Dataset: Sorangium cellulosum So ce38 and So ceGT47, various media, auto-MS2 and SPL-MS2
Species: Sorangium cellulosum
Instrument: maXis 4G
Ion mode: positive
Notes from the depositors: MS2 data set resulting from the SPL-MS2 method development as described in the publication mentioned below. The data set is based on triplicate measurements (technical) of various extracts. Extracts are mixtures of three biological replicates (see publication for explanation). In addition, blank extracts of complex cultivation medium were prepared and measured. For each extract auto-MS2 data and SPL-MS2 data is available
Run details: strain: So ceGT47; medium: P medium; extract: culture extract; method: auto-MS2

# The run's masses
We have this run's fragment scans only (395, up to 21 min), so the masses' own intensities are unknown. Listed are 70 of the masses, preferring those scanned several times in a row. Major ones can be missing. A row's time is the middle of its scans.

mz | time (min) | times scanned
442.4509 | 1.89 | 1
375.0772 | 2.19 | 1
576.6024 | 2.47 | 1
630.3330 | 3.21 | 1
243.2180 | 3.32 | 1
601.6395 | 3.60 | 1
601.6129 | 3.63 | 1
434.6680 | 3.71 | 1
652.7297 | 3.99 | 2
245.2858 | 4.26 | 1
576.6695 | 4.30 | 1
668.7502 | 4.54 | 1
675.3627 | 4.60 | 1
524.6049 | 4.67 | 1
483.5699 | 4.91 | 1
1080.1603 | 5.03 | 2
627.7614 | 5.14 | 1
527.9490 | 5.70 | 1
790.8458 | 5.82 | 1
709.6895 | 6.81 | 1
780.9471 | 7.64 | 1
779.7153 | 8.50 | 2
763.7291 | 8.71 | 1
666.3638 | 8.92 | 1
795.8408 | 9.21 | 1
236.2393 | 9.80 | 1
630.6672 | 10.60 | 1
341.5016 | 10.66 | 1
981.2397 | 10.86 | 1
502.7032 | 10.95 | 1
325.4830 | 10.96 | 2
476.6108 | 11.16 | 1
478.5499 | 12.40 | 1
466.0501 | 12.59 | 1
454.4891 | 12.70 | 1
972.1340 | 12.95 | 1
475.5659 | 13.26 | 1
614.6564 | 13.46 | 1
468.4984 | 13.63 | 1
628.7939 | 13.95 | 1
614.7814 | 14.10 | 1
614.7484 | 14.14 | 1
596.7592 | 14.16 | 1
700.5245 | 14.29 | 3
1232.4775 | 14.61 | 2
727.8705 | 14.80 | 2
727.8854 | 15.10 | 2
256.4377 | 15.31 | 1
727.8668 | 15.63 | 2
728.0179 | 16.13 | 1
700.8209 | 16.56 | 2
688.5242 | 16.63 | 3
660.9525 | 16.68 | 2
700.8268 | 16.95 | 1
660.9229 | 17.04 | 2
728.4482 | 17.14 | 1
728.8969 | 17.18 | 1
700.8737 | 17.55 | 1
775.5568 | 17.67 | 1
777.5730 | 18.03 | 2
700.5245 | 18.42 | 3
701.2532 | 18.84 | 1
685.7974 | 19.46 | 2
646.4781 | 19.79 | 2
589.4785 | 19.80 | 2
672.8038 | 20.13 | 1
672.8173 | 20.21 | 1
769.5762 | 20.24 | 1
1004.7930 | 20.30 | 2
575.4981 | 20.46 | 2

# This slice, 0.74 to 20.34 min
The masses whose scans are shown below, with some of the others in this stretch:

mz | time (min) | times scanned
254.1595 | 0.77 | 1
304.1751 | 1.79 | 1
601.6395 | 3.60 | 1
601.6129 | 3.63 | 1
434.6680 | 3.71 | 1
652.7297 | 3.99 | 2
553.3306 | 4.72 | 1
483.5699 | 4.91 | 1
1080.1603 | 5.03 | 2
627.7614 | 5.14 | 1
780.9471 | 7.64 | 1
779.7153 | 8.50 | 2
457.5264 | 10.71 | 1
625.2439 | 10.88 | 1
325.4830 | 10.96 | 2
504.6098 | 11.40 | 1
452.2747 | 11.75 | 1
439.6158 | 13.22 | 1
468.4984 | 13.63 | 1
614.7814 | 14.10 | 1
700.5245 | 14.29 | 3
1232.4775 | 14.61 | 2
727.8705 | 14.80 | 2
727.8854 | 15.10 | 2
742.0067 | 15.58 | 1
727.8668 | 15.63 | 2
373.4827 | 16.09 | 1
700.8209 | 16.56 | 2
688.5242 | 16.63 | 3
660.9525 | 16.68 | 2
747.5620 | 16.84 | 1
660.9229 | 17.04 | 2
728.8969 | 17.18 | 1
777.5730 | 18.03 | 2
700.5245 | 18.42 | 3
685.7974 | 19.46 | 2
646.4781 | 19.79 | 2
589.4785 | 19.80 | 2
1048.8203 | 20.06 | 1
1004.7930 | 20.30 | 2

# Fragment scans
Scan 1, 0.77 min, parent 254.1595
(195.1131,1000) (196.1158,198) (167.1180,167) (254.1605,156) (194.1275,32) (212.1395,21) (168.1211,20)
Tentatively Verpacamide A, NC(N)=NCCCC1NC(=O)C2CCCN2C1=O or a related isomer (C11H19N5O2, [M+H]+). A better scan would help confirm this. Confidence 0.53.
Fragment ions:
- 167.1180 C9H15N2O+
- 195.1131 C10H15N2O2+
- 254.1605 C11H20N5O2+ (precursor)

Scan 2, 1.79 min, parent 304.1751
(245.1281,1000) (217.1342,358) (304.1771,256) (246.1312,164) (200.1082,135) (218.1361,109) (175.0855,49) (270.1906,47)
[M+H]+ of C15H21N5O2; probably N=C(N)NCCCC1NC(=O)C(Cc2ccccc2)NC1=O or a near isomer. Confidence 0.77.
Fragment ions:
- 175.0855 C10H11N2O+
- 200.1082 C13H14NO+
- 217.1342 C13H17N2O+
- 245.1281 C14H17N2O2+
- 304.1771 C15H22N5O2+ (precursor)

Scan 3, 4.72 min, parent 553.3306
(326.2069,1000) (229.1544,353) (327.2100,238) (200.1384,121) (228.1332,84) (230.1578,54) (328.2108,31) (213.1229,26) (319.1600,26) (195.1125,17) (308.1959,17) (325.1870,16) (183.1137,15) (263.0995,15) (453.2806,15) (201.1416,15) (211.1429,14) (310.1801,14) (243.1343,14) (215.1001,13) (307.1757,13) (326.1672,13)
Tentatively CCC(C)C(NC(=O)C(N)CC(N)=O)C(=O)N1CCCC1C(=O)N1CCCC1C(=O)NC(CC(C)C)C(=O)O or a related isomer (C26H44N6O7, [M+H]+). Confidence 0.52. Likely class: Polypeptides.
Fragment ions:
- 200.1384 C9H18N3O2+
- 228.1332 C10H18N3O3+
- 229.1544 C11H21N2O3+
- 326.2069 C16H28N3O4+

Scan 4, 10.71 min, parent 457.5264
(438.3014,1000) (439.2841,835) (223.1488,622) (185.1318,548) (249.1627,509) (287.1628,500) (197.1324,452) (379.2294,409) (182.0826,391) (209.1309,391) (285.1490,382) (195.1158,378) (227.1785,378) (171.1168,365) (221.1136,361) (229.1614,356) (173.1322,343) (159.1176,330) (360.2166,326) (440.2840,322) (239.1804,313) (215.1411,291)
Low-mass fragments fit 173.1322 C13H17+, 171.1168 C13H15+, 159.1176 C12H15+.

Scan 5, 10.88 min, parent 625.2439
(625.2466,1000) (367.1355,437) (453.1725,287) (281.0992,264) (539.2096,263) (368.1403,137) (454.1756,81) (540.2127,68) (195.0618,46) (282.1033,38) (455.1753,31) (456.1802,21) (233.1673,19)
[M+Na]+ of C28H42O14; best candidate, uncertain: CC1CC(=O)OC(C)CC(=O)OC(C)CC(=O)OC(C)CC(=O)OC(C)CC(=O)OC(C)CC(=O)OC(C)CC(=O)O1. Confidence 0.52. Likely class: Carboxylic acids and derivatives. A better scan would help confirm this.
Fragment ions:
- 195.0618 C8H12NaO4+
- 281.0992 C12H18NaO6+
- 367.1355 C16H24NaO8+
- 625.2466 C28H42NaO14+ (precursor)
Possible structures for C28H42O14 [M+Na]+ (probability):
- 0.52 CC1CC(=O)OC(C)CC(=O)OC(C)CC(=O)OC(C)CC(=O)OC(C)CC(=O)OC(C)CC(=O)OC(C)CC(=O)O1
- 0.05 CCC1OC(=O)C(CC)OC(=O)C(CC)OC(=O)C(CC)OC(=O)C(CC)OC(=O)C(CC)OC(=O)C(CC)OC1=O
- 0.43 none of these

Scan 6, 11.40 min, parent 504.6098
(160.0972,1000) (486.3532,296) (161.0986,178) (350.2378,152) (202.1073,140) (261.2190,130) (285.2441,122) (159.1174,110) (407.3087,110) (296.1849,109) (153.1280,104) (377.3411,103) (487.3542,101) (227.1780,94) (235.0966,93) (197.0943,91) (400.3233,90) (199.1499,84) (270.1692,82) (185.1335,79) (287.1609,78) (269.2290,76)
Low-mass fragments fit 159.1174 C12H15+, 153.1280 C10H17O+.

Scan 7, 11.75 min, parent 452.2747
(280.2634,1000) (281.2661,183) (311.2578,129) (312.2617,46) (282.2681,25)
C21H43NO7P+; most likely C21H42NO7P as [M+H]+. No structure assigned. Confidence 0.91. Likely class: Glycerophospholipids.
Fragment ions:
- 280.2634 C18H34NO+
- 311.2578 C19H35O3+

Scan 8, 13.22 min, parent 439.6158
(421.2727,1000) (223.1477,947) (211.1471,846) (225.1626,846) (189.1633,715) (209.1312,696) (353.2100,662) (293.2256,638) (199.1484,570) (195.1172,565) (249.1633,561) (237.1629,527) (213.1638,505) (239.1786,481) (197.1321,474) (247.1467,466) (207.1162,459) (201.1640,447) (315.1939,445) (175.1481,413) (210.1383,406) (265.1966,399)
Not annotated.

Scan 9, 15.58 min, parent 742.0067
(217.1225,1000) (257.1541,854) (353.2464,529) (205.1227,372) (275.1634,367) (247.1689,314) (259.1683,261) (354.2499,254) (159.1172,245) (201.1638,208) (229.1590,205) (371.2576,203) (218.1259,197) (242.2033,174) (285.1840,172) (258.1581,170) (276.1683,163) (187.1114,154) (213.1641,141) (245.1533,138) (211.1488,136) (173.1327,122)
Low-mass fragments fit 173.1327 C13H17+, 159.1172 C12H15+.

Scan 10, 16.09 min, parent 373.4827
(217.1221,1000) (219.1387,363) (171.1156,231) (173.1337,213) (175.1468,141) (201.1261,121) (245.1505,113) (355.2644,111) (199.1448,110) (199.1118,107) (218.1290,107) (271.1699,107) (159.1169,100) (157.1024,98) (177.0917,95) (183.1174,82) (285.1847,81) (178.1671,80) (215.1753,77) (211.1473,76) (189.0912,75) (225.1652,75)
Low-mass fragments fit 173.1337 C13H17+, 159.1169 C12H15+.

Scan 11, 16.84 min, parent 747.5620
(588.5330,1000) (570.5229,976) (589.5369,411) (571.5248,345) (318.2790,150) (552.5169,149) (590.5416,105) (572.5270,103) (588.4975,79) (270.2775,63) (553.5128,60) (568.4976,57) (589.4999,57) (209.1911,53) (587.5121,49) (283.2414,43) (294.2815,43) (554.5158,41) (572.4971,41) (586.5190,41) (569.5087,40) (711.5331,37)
Ranked ion formulas (unconfirmed): C40H80N2O8P+, score 0.18.

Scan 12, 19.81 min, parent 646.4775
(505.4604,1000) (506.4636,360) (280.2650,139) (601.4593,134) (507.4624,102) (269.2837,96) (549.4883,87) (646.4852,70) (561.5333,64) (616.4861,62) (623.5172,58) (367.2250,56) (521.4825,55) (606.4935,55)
Probably PE O-30:2, C35H68NO7P, as [M+H]+. Confidence 0.90.
Fragment ions:
- 269.2837 C18H37O+
- 280.2650 C18H34NO+
- 367.2250 C17H36O6P+
- 505.4604 C33H61O3+
- 549.4883 C35H65O4+
- 601.4593 C34H66O6P+
- 646.4852 C35H69NO7P+ (precursor)

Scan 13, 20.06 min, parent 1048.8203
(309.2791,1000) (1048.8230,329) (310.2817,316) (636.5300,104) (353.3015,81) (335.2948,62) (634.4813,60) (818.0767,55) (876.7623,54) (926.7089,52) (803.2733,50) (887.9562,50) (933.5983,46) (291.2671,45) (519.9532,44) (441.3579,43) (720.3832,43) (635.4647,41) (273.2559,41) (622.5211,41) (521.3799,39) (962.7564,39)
Best ion formula, uncertain: C58H114NO14+. Confidence 0.67.
Fragment ions:
- 273.2559 C20H33+
- 291.2671 C20H35O+
- 309.2791 C20H37O2+
- 335.2948 C22H39O2+
- 441.3579 C26H49O5+
- 622.5211 C34H72NO8+
- 636.5300 C39H72O6+•
- 926.7089 C49H100NO14+
- 1048.8230 C58H114NO14+ (precursor)
Possible structures for C58H110O14 [M+NH4]+ (probability):
- 0.20 CCCCCCCCC=CCCCCCCCC(=O)OCCOCCOCCOCCOCCOCCOCCOCCOCCOCCOCCOC(=O)CCCCCCCC=CCCCCCCCC (in silico)
- 0.80 none of these

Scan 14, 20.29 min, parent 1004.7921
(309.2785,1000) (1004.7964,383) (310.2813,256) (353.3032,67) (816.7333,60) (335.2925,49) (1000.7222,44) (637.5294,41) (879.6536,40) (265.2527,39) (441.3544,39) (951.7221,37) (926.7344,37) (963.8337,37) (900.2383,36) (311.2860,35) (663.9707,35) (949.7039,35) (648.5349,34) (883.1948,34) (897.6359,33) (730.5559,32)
Best ion formula, uncertain: C56H110NO13+. Confidence 0.66.
Fragment ions:
- 309.2785 C20H37O2+
- 335.2925 C22H39O2+
- 353.3032 C22H41O3+
- 816.7333 C48H98NO8+
- 1004.7964 C56H110NO13+ (precursor)
Possible structures for C56H106O13 [M+NH4]+ (probability):
- 0.14 CCCCCCCCC=CCCCCCCCC(=O)OCCOCCOCCOCCOCCOCCOCCOCCOCCOCCOC(=O)CCCCCCCC=CCCCCCCCC (in silico)
- 0.86 none of these

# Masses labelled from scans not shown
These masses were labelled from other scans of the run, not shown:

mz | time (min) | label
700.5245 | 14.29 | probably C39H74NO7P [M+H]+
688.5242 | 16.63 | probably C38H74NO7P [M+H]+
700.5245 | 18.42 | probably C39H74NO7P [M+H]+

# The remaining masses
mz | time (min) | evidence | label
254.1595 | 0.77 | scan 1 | tentatively Verpacamide A or an isomer, C11H19N5O2 [M+H]+
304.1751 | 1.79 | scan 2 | likely N=C(N)NCCCC1NC(=O)C(Cc2ccccc2)NC1=O or an isomer, C15H21N5O2 [M+H]+
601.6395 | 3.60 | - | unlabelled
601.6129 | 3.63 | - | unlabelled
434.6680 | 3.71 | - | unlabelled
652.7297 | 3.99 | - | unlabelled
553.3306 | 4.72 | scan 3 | tentatively CCC(C)C(NC(=O)C(N)CC(N)=O)C(=O)N1CCCC1C(=O)N1CCCC1C(=O)NC(CC(C)C)C(=O)O or an isomer, C26H44N6O7 [M+H]+
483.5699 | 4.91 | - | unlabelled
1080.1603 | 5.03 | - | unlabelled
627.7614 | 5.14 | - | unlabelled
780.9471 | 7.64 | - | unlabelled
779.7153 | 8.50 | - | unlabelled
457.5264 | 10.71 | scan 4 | unlabelled
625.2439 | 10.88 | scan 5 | tentatively CC1CC(=O)OC(C)CC(=O)OC(C)CC(=O)OC(C)CC(=O)OC(C)CC(=O)OC(C)CC(=O)OC(C)CC(=O)O1, C28H42O14 [M+Na]+, usually a lab contaminant
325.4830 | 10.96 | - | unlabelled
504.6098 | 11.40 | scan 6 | unlabelled
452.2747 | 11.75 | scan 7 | probably C21H42NO7P [M+H]+
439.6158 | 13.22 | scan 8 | unlabelled
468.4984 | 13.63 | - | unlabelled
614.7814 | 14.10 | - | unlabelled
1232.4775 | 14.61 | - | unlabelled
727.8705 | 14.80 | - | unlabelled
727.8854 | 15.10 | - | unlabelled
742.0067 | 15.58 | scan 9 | unlabelled
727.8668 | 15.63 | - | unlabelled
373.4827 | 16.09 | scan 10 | unlabelled
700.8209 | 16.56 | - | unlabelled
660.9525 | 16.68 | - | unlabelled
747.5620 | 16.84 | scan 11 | unlabelled
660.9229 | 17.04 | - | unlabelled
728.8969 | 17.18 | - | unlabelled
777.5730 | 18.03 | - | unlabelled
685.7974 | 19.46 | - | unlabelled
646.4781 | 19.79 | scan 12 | likely PE O-30:2, C35H68NO7P [M+H]+
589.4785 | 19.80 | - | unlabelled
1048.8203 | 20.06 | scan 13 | tentatively C58H114NO14+
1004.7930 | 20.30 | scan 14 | tentatively C56H110NO13+